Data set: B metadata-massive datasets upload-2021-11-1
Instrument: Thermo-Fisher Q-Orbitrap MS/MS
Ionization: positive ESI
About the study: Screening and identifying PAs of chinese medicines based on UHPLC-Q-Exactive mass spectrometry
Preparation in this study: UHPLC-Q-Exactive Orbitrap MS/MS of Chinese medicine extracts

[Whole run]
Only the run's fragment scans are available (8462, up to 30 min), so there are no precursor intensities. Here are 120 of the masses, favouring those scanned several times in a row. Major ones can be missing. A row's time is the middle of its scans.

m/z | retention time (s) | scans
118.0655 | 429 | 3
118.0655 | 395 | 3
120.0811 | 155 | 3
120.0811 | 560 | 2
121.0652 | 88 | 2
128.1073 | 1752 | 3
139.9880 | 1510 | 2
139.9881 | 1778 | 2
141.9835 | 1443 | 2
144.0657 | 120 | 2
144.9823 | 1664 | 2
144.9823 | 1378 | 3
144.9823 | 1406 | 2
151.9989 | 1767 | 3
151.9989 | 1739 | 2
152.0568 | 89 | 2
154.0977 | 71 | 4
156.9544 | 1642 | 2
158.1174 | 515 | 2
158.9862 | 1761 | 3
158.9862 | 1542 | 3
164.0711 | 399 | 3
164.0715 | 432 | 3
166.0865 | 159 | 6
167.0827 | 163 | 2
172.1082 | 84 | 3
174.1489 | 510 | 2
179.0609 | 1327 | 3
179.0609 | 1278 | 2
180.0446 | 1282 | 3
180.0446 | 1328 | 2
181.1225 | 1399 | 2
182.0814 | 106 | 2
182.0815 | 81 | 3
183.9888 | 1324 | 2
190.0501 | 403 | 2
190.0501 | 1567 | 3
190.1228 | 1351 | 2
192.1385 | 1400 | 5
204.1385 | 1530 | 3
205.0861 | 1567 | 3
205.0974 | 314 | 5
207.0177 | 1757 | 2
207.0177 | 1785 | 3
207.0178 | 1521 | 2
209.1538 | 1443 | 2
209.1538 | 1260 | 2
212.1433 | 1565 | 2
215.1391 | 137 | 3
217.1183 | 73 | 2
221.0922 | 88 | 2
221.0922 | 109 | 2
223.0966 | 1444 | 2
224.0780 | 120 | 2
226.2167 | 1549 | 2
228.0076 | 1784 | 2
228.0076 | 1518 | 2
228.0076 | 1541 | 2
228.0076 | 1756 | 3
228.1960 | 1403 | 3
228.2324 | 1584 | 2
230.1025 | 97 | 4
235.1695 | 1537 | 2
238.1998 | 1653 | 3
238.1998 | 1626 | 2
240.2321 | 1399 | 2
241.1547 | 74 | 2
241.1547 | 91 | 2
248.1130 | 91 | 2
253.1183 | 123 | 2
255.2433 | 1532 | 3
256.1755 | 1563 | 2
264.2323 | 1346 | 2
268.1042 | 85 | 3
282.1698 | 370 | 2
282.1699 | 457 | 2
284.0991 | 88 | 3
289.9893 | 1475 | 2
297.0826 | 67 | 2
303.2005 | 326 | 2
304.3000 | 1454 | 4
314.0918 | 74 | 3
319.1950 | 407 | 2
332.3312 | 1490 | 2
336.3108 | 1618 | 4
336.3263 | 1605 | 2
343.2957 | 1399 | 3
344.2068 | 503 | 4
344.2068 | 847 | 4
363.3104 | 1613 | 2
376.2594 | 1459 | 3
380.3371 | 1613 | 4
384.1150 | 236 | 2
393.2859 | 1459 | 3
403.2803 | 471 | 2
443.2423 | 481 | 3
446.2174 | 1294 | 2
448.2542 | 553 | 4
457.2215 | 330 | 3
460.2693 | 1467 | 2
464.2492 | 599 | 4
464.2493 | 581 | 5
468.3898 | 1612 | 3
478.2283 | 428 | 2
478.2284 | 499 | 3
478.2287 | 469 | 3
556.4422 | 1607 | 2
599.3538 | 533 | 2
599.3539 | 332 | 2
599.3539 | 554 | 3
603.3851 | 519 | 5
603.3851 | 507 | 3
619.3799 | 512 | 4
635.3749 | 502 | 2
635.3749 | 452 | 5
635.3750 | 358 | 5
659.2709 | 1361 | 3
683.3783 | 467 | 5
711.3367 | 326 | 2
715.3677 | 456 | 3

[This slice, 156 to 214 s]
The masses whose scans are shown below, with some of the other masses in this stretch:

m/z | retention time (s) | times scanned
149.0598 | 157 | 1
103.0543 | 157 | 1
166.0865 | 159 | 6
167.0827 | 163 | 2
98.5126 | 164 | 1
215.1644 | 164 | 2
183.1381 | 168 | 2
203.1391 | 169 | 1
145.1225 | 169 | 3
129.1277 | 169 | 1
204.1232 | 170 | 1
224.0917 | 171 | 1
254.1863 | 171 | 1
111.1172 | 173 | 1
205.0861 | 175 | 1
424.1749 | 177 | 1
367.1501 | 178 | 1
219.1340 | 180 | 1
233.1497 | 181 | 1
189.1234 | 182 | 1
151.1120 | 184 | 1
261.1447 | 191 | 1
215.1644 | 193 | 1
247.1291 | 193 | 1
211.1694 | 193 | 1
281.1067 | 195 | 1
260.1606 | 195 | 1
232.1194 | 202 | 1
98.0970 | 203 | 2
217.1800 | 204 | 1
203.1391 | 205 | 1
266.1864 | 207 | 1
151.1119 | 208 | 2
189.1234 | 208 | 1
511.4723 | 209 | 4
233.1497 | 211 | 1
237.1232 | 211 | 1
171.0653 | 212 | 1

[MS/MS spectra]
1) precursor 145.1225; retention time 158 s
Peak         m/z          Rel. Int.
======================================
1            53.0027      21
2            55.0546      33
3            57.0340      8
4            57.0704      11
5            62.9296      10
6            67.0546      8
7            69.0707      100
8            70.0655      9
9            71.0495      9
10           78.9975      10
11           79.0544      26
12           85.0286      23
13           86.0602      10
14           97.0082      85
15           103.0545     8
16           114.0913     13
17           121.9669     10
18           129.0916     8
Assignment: Ion formula C8H17O2+; adduct and structure open.
Peaks:
- 55.0546 C4H7+ (C4H10O2 lost)
- 57.0340 C3H5O+ (C5H12O lost)
- 57.0704 C4H9+ (C4H8O2 lost)
- 67.0546 C5H7+
- 69.0707 C5H9+ (C3H8O2 lost)
- 71.0495 C4H7O+ (C4H10O lost)
- 79.0544 C6H7+
- 129.0916 C7H13O2+ (CH4 lost)

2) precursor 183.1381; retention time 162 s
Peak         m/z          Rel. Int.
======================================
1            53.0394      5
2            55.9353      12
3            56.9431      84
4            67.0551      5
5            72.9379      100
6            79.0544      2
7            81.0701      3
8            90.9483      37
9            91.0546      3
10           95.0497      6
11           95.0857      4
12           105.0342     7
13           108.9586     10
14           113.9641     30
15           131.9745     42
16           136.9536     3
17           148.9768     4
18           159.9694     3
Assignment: Best ion formula, uncertain: C11H19O2+. This spectrum alone may not be enough to confirm it. Much of the strong signal is not assigned to this ion.

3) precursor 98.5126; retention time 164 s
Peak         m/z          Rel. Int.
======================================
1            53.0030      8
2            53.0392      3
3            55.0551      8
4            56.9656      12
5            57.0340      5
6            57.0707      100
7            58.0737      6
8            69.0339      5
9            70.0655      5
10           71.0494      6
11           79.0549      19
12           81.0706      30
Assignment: Unassigned.

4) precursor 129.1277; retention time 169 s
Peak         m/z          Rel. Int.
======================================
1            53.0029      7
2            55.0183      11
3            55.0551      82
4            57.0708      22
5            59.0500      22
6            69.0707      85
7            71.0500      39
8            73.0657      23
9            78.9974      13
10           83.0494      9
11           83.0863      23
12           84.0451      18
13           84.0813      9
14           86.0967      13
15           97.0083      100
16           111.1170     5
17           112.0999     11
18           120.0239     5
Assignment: Mass differences fit C2H6O to 83.0863, C4H8 to 73.0657. By mass alone: 86.0967 C5H12N+, 84.0813 C5H10N+.

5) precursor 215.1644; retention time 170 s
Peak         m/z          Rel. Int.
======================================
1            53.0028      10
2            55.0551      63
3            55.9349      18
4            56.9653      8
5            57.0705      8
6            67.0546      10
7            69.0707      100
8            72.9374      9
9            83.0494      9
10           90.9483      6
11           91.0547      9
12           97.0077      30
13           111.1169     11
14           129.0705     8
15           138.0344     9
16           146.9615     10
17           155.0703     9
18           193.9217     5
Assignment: Ion formula C12H23O3+; adduct and structure open.
Peaks:
- 53.0028 C3HO+
- 55.0551 C4H7+ (C8H16O3 lost)
- 57.0705 C4H9+ (C8H14O3 lost)
- 67.0546 C5H7+ (C7H16O3 lost)
- 69.0707 C5H9+ (C7H14O3 lost)
- 83.0494 C5H7O+ (C7H16O2 lost)
- 91.0547 C7H7+
- 111.1169 C8H15+ (C4H8O3 lost)

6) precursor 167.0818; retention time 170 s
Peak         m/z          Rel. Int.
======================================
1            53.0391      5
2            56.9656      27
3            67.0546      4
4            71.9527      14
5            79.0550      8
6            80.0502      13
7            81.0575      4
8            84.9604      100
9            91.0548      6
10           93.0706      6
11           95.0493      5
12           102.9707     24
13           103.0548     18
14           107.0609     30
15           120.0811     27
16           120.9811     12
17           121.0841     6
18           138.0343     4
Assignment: Mass differences fit C2H4O2 to 107.0609. By mass alone: 120.0811 C8H10N+, 107.0609 C6H7N2+, 103.0548 C8H7+, 91.0548 C7H7+, 53.0391 C4H5+. Possible markers: 120.0811 (phenylalanine immonium).

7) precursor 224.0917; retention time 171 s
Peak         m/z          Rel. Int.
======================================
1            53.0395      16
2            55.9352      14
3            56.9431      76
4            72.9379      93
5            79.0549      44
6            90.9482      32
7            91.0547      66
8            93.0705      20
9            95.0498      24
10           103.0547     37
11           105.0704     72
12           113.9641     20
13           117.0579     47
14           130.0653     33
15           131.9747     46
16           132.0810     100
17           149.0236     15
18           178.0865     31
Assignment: Ion C11H14NO4+, likely [M+H]+ of C11H13NO4; structure open. Likely class: Carboxylic acids and derivatives.
Peaks:
- 53.0395 C4H5+ (C7H9NO4 lost)
- 79.0549 C6H7+ (C5H7NO4 lost)
- 91.0547 C7H7+ (C4H7NO4 lost)
- 93.0705 C7H9+ (C4H5NO4 lost)
- 95.0498 C6H7O+ (C5H7NO3 lost)
- 103.0547 C8H7+ (C3H7NO4 lost)
- 105.0704 C8H9+ (C3H5NO4 lost)
- 117.0579 C8H7N+•
- 130.0653 C9H8N+ (C2H6O4 lost)
- 132.0810 C9H10N+ (C2H4O4 lost)
- 149.0236 C8H5O3+ (C3H9NO lost)
- 178.0865 C10H12NO2+ (CH2O2 lost)

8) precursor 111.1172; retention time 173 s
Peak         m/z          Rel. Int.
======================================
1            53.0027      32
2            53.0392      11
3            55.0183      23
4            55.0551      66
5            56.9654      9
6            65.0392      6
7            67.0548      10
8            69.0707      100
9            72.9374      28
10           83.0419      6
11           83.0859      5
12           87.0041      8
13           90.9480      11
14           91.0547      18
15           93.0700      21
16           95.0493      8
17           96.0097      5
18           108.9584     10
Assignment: Ion formula C8H15+; adduct and structure open.
Structure candidates for C8H16O [M+H-H2O]+, most likely first:
- Octanal, CCCCCCCC=O: 7%
- 2-Octanone, CCCCCCC(C)=O: 5%
- 1-Octen-3-ol, C=CC(O)CCCCC: 4%
- other: 84%
Peaks:
- 53.0392 C4H5+ (C4H10 lost)
- 55.0551 C4H7+ (C4H8 lost)
- 67.0548 C5H7+ (C3H8 lost)
- 69.0707 C5H9+ (C3H6 lost)
- 83.0859 C6H11+ (C2H4 lost)

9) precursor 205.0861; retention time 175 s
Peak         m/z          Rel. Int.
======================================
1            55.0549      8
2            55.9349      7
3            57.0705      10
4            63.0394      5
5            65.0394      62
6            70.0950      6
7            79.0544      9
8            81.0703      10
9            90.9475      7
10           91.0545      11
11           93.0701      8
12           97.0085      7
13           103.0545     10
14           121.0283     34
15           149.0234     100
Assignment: [M+H-H2O]+ of C12H14O4; best candidate, uncertain: Monobutyl phthalate, CCCCOC(=O)c1ccccc1C(=O)O. Likely class: Benzene and substituted derivatives.
Structure candidates for C12H14O4 [M+H-H2O]+, most likely first:
- Monobutyl phthalate, CCCCOC(=O)c1ccccc1C(=O)O: 68%
- Diethyl phthalate, CCOC(=O)c1ccccc1C(=O)OCC: 12%
- other: 20%
Peaks:
- 55.0549 C4H7+ (C8H6O3 lost)
- 57.0705 C4H9+ (C8H4O3 lost)
- 65.0394 C5H5+ (C7H8O3 lost)
- 79.0544 C6H7+ (C6H6O3 lost)
- 81.0703 C6H9+ (C6H4O3 lost)
- 91.0545 C7H7+ (C5H6O3 lost)
- 93.0701 C7H9+ (C5H4O3 lost)
- 103.0545 C8H7+ (C4H6O3 lost)
- 121.0283 C7H5O2+ (C5H8O lost)
- 149.0234 C8H5O3+ (C4H8 lost)

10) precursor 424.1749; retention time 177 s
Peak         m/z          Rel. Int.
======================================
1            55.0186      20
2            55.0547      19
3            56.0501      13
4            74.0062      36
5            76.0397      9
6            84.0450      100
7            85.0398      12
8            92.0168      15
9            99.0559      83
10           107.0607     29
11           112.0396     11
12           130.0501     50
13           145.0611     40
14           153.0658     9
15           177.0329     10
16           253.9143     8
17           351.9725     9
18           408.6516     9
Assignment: By mass alone: 153.0658 C7H9N2O2+, 145.0611 C5H9N2O3+, 130.0501 C5H8NO3+, 112.0396 C5H6NO2+, 107.0607 C6H7N2+, 99.0559 C4H7N2O+, 85.0398 C3H5N2O+, 84.0450 C4H6NO+, 76.0397 C2H6NO2+, 56.0501 C3H6N+, 55.0547 C4H7+. Possible markers: 84.0450 (glutamate or glutamine fragment). Formula candidates: C16H30N3O8S+, score 0.21.

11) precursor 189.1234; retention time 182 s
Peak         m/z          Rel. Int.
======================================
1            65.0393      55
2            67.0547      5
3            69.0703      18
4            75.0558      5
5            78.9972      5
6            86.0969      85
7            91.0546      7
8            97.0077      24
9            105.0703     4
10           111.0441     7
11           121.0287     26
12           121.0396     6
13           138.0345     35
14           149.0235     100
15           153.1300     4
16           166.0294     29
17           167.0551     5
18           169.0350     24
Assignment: Ion formula C8H17N2O3+; adduct and structure open. A better scan would help confirm this. Much of the strong signal is not assigned to this ion.

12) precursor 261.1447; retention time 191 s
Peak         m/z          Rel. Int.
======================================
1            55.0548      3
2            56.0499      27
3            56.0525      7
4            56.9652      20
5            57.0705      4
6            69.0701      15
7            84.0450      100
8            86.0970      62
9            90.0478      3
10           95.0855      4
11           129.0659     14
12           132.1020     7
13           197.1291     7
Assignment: Ion C11H21N2O5+, likely [M+H]+ of C11H20N2O5; structure open. Likely class: Carboxylic acids and derivatives.
Structure candidates for C11H20N2O5 [M+H]+, most likely first:
- gamma-Glutamylleucine, CC(C)CC(NC(=O)CCC(N)C(=O)O)C(=O)O: 19%
- gamma-Glu-Ile, CCC(C)C(NC(=O)CCC(N)C(=O)O)C(=O)O: 11%
- Glu-Leu, CC(C)CC(NC(=O)C(N)CCC(=O)O)C(=O)O: 9%
- other: 61%
Peaks:
- 56.0499 C3H6N+
- 69.0701 C5H9+ (C6H12N2O5 lost)
- 84.0450 C4H6NO+ (C7H15NO4 lost)
- 86.0970 C5H12N+ (C6H9NO5 lost)
- 95.0855 C7H11+ (C4H10N2O5 lost)
- 129.0659 C5H9N2O2+ (C6H12O3 lost)
- 132.1020 C6H14NO2+ (C5H7NO3 lost)
- 197.1291 C10H17N2O2+ (CH2O2 + H2O lost)

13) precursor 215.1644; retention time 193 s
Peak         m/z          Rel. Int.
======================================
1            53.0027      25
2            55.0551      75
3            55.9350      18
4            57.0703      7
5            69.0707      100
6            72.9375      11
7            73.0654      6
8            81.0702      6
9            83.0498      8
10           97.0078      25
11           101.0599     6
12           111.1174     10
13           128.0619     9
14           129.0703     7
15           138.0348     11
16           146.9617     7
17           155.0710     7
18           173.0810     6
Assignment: Ion formula C12H23O3+; adduct and structure open.
Peaks:
- 53.0027 C3HO+
- 55.0551 C4H7+ (C8H16O3 lost)
- 57.0703 C4H9+ (C8H14O3 lost)
- 69.0707 C5H9+ (C7H14O3 lost)
- 73.0654 C4H9O+ (C8H14O2 lost)
- 81.0702 C6H9+ (C6H14O3 lost)
- 83.0498 C5H7O+ (C7H16O2 lost)
- 101.0599 C5H9O2+ (C7H14O lost)
- 111.1174 C8H15+ (C4H8O3 lost)

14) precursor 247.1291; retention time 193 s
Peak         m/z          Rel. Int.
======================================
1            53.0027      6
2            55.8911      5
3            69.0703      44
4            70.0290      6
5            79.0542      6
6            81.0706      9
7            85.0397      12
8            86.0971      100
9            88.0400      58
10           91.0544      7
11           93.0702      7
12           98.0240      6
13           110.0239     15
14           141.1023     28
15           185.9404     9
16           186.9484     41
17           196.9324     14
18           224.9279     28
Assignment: [M+H]+ of C10H18N2O5; a weak lead is Leu-Asp, CC(C)CC(N)C(=O)NC(CC(=O)O)C(=O)O or something close to it. Likely class: Carboxylic acids and derivatives.
Structure candidates for C10H18N2O5 [M+H]+, most likely first:
- Leu-Asp, CC(C)CC(N)C(=O)NC(CC(=O)O)C(=O)O: 13%
- Asp-Ile, CCC(C)C(NC(=O)C(N)CC(=O)O)C(=O)O: 8%
- Ile-Asp, CCC(C)C(N)C(=O)NC(CC(=O)O)C(=O)O: 6%
- other: 73%
Peaks:
- 53.0027 C3HO+ (C7H18N2O4 lost)
- 69.0703 C5H9+ (C5H10N2O5 lost)
- 70.0290 C3H4NO+ (C7H15NO4 lost)
- 79.0542 C6H7+ (C4H12N2O5 lost)
- 81.0706 C6H9+ (C4H10N2O5 lost)
- 85.0397 C3H5N2O+ (C7H14O4 lost)
- 86.0971 C5H12N+ (C5H7NO5 lost)
- 88.0400 C3H6NO2+ (C7H13NO3 lost)
- 91.0544 C7H7+
- 93.0702 C7H9+ (C3H10N2O5 lost)
- 98.0240 C4H4NO2+ (C6H15NO3 lost)
- 110.0239 C5H4NO2+
- 141.1023 C7H13N2O+ (C3H6O4 lost)

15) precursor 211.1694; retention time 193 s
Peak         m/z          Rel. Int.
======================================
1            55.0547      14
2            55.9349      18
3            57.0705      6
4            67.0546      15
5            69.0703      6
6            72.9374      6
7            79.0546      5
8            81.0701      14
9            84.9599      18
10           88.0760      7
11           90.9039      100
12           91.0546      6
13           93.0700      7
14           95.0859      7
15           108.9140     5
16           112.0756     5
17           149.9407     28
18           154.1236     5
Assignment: Ion C13H23O2+, likely [M+H]+ of C13H22O2; structure open. Much of the strong signal is not assigned to this ion.

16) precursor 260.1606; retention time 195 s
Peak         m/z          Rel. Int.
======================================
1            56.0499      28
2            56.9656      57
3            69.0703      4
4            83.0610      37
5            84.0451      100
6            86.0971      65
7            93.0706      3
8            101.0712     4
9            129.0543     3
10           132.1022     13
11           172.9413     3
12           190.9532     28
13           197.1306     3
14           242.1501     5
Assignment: Ion C11H22N3O4+, likely [M+H]+ of C11H21N3O4; structure open. Likely class: Carboxylic acids and derivatives.
Structure candidates for C11H21N3O4 [M+H]+, most likely first:
- Gln-Leu, CC(C)CC(NC(=O)C(N)CCC(N)=O)C(=O)O: 8%
- Gln-Ile, CCC(C)C(NC(=O)C(N)CCC(N)=O)C(=O)O: 3%
- other: 89%
Peaks:
- 56.0499 C3H6N+
- 83.0610 C4H7N2+ (C7H15NO4 lost)
- 84.0451 C4H6NO+ (C7H16N2O3 lost)
- 86.0971 C5H12N+ (C6H10N2O4 lost)
- 101.0712 C4H9N2O+ (C7H13NO3 lost)
- 132.1022 C6H14NO2+ (C5H8N2O2 lost)
- 242.1501 C11H20N3O3+ (H2O lost)

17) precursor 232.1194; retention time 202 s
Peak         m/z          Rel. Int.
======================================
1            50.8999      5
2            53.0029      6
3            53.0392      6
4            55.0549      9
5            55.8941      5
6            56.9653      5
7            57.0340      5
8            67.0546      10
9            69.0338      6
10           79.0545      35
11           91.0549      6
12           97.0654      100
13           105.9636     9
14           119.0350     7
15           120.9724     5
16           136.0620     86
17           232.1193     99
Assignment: Best ion formula, uncertain: C11H14N5O+.
Peaks:
- 53.0029 C3HO+ (C8H13N5 lost)
- 53.0392 C4H5+ (C7H9N5O lost)
- 55.0549 C4H7+ (C7H7N5O lost)
- 57.0340 C3H5O+ (C8H9N5 lost)
- 67.0546 C5H7+ (C6H7N5O lost)
- 69.0338 C4H5O+ (C7H9N5 lost)
- 79.0545 C6H7+ (C5H7N5O lost)
- 91.0549 C7H7+ (C4H7N5O lost)
- 97.0654 C6H9O+ (C5H5N5 lost)
- 119.0350 C5H3N4+ (C6H11NO lost)
- 136.0620 C5H6N5+ (C6H8O lost)
- 232.1193 C11H14N5O+ precursor

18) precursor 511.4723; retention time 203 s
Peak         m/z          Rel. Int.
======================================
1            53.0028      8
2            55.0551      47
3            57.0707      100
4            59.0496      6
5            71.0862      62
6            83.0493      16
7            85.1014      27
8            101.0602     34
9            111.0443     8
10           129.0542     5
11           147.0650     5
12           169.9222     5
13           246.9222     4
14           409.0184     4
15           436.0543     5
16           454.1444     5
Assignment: Ion formula C32H63O4+; adduct and structure open. Likely class: Fatty Acyls.
Peaks:
- 53.0028 C3HO+
- 55.0551 C4H7+
- 57.0707 C4H9+
- 59.0496 C3H7O+
- 71.0862 C5H11+
- 83.0493 C5H7O+
- 85.1014 C6H13+
- 101.0602 C5H9O2+
- 111.0443 C6H7O2+
- 129.0542 C6H9O3+
- 147.0650 C6H11O4+

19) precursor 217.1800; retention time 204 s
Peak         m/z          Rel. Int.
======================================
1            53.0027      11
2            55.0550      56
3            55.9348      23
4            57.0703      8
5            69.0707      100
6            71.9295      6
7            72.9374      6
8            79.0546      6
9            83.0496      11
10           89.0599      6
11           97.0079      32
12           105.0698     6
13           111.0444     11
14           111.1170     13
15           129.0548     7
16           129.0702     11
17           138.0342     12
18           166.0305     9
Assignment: Ion C12H25O3+, likely [M+H]+ of C12H24O3; structure open.
Structure candidates for C12H24O3 [M+H]+, most likely first:
- CC(C)C(=O)OCC(C)(C)C(O)C(C)C: 7%
- (1-hydroxy-2,2,4-trimethylpentan-3-yl) 2-methylpropanoate, CC(C)C(=O)OC(C(C)C)C(C)(C)CO: 4%
- other: 89%
Peaks:
- 53.0027 C3HO+
- 55.0550 C4H7+ (C8H18O3 lost)
- 57.0703 C4H9+ (C8H16O3 lost)
- 69.0707 C5H9+ (C7H16O3 lost)
- 79.0546 C6H7+
- 83.0496 C5H7O+
- 105.0698 C8H9+
- 111.1170 C8H15+ (C4H10O3 lost)

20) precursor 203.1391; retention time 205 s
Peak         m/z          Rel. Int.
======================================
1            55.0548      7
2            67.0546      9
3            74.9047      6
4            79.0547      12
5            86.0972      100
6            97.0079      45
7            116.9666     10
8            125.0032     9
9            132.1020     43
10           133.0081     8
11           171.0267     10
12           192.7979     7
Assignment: Ion C9H19N2O3+, likely [M+H]+ of C9H18N2O3; structure open. Likely class: Carboxylic acids and derivatives.
Structure candidates for C9H18N2O3 [M+H]+, most likely first:
- Ala-Ile, CCC(C)C(NC(=O)C(C)N)C(=O)O: 16%
- Leu-ala, CC(C)CC(N)C(=O)NC(C)C(=O)O: 4%
- Ala-Leu, CC(C)CC(NC(=O)C(C)N)C(=O)O: 4%
- other: 76%
Peaks:
- 55.0548 C4H7+ (C5H12N2O3 lost)
- 67.0546 C5H7+ (C4H12N2O3 lost)
- 79.0547 C6H7+
- 86.0972 C5H12N+ (C4H7NO3 lost)
- 132.1020 C6H14NO2+ (C3H5NO lost)

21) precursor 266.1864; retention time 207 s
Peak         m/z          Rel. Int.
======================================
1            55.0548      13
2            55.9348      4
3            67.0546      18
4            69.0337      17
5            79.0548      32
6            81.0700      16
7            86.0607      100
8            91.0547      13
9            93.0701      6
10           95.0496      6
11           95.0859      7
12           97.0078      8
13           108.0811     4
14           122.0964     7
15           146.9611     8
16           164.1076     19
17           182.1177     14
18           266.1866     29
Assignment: Formula candidates: C14H24N3O2+, score 0.62. Assuming C14H24N3O2+: fragments: 182.1177 C10H16NO2+, 164.1076 C10H14NO+, 122.0964 C8H12N+, 108.0811 C7H10N+, 95.0859 C7H11+, 95.0496 C6H7O+, 93.0701 C7H9+, 91.0547 C7H7+, 86.0607 C4H8NO+, 81.0700 C6H9+, 79.0548 C6H7+, 69.0337 C4H5O+, 67.0546 C5H7+, 55.0548 C4H7+. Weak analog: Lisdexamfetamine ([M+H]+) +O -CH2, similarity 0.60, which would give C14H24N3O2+.

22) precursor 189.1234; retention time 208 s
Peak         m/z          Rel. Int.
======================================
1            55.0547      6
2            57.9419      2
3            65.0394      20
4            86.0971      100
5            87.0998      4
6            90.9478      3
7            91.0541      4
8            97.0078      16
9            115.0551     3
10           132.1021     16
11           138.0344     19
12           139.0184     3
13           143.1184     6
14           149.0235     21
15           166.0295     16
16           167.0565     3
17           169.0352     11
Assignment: Ion C8H17N2O3+, likely [M+H]+ of C8H16N2O3; structure open. Likely class: Carboxylic acids and derivatives.
Structure candidates for C8H16N2O3 [M+H]+, most likely first:
- Gly-Leu, CC(C)CC(NC(=O)CN)C(=O)O: 13%
- Gly-Ile, CCC(C)C(NC(=O)CN)C(=O)O: 5%
- other: 82%
Peaks:
- 55.0547 C4H7+ (C4H10N2O3 lost)
- 65.0394 C5H5+
- 86.0971 C5H12N+ (C3H5NO3 lost)
- 91.0541 C7H7+
- 132.1021 C6H14NO2+ (C2H3NO lost)
- 143.1184 C7H15N2O+ (CH2O2 lost)

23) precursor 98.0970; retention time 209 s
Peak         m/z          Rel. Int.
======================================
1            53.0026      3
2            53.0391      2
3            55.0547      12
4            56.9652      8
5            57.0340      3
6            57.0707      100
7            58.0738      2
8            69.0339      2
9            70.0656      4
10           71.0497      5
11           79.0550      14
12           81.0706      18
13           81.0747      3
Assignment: Ion formula C6H12N+; adduct and structure open.
Peaks:
- 55.0547 C4H7+ (C2H5N lost)
- 57.0707 C4H9+ (C2H3N lost)
- 81.0706 C6H9+ (NH3 lost)

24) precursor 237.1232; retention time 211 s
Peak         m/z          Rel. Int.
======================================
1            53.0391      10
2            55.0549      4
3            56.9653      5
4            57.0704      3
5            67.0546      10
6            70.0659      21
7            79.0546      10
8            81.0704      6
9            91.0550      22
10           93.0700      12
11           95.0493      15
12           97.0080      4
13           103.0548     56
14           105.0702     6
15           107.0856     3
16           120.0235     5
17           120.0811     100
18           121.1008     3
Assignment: Ion C12H17N2O3+, likely [M+H]+ of C12H16N2O3; structure open. Likely class: Carboxylic acids and derivatives.
Peaks:
- 53.0391 C4H5+ (C8H12N2O3 lost)
- 67.0546 C5H7+ (C7H10N2O3 lost)
- 70.0659 C4H8N+ (C8H9NO3 lost)
- 79.0546 C6H7+ (C6H10N2O3 lost)
- 81.0704 C6H9+ (C6H8N2O3 lost)
- 91.0550 C7H7+ (C5H10N2O3 lost)
- 93.0700 C7H9+ (C5H8N2O3 lost)
- 95.0493 C6H7O+ (C6H10N2O2 lost)
- 103.0548 C8H7+ (C4H10N2O3 lost)
- 105.0702 C8H9+ (C4H8N2O3 lost)
- 120.0811 C8H10N+ (C4H7NO3 lost)

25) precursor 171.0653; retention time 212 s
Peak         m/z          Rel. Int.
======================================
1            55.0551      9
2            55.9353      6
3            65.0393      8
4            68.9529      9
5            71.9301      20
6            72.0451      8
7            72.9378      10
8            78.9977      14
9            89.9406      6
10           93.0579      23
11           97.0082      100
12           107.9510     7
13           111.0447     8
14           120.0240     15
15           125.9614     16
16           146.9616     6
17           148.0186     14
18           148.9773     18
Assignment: Best ion formula, uncertain: C8H11O4+. Much of the strong signal is not assigned to this ion.

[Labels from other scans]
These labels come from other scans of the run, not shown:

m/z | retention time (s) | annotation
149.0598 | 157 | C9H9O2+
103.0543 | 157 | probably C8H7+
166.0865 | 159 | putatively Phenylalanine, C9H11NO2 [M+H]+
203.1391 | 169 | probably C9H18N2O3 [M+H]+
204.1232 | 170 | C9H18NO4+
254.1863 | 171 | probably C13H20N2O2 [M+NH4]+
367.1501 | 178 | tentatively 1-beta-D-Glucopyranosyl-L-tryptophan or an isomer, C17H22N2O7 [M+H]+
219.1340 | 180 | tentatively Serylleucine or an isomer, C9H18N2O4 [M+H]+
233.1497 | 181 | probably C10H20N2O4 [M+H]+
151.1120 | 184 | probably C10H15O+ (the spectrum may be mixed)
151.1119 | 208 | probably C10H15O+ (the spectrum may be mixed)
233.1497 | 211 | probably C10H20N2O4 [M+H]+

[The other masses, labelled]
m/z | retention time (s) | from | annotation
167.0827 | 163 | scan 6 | not assigned
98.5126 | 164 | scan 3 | not assigned
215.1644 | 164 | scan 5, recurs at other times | C12H23O3+ (perhaps background, or a peak's tail)
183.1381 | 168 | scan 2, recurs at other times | tentatively C11H19O2+ (the spectrum may be mixed) (perhaps background, or a peak's tail)
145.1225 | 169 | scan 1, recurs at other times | C8H17O2+ (perhaps background, or a peak's tail)
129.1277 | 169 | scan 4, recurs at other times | not assigned (perhaps background, or a peak's tail)
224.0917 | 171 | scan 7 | probably C11H13NO4 [M+H]+
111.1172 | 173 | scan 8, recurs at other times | C8H15+ (perhaps background, or a peak's tail)
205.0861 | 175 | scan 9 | tentatively Monobutyl phthalate, C12H14O4 [M+H-H2O]+, usually a lab contaminant
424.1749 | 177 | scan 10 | not assigned
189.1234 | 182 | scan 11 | probably C8H17N2O3+ (the spectrum may be mixed)
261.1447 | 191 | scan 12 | probably C11H20N2O5 [M+H]+
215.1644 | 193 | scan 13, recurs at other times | C12H23O3+ (perhaps background, or a peak's tail)
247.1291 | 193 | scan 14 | tentatively Leu-Asp or an isomer, C10H18N2O5 [M+H]+
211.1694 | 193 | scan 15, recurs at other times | probably C13H22O2 [M+H]+ (the spectrum may be mixed) (perhaps background, or a peak's tail)
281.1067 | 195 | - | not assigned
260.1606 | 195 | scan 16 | probably C11H21N3O4 [M+H]+
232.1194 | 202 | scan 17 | tentatively C11H14N5O+
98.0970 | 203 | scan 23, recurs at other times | C6H12N+ (perhaps background, or a peak's tail)
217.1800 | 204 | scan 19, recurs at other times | probably C12H24O3 [M+H]+ (perhaps background, or a peak's tail)
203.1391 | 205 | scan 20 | probably C9H18N2O3 [M+H]+
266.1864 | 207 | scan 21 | not assigned
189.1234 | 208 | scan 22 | probably C8H16N2O3 [M+H]+
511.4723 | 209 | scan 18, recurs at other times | C32H63O4+ (perhaps background, or a peak's tail)
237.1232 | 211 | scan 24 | probably C12H16N2O3 [M+H]+
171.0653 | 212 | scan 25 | tentatively C8H11O4+ (the spectrum may be mixed)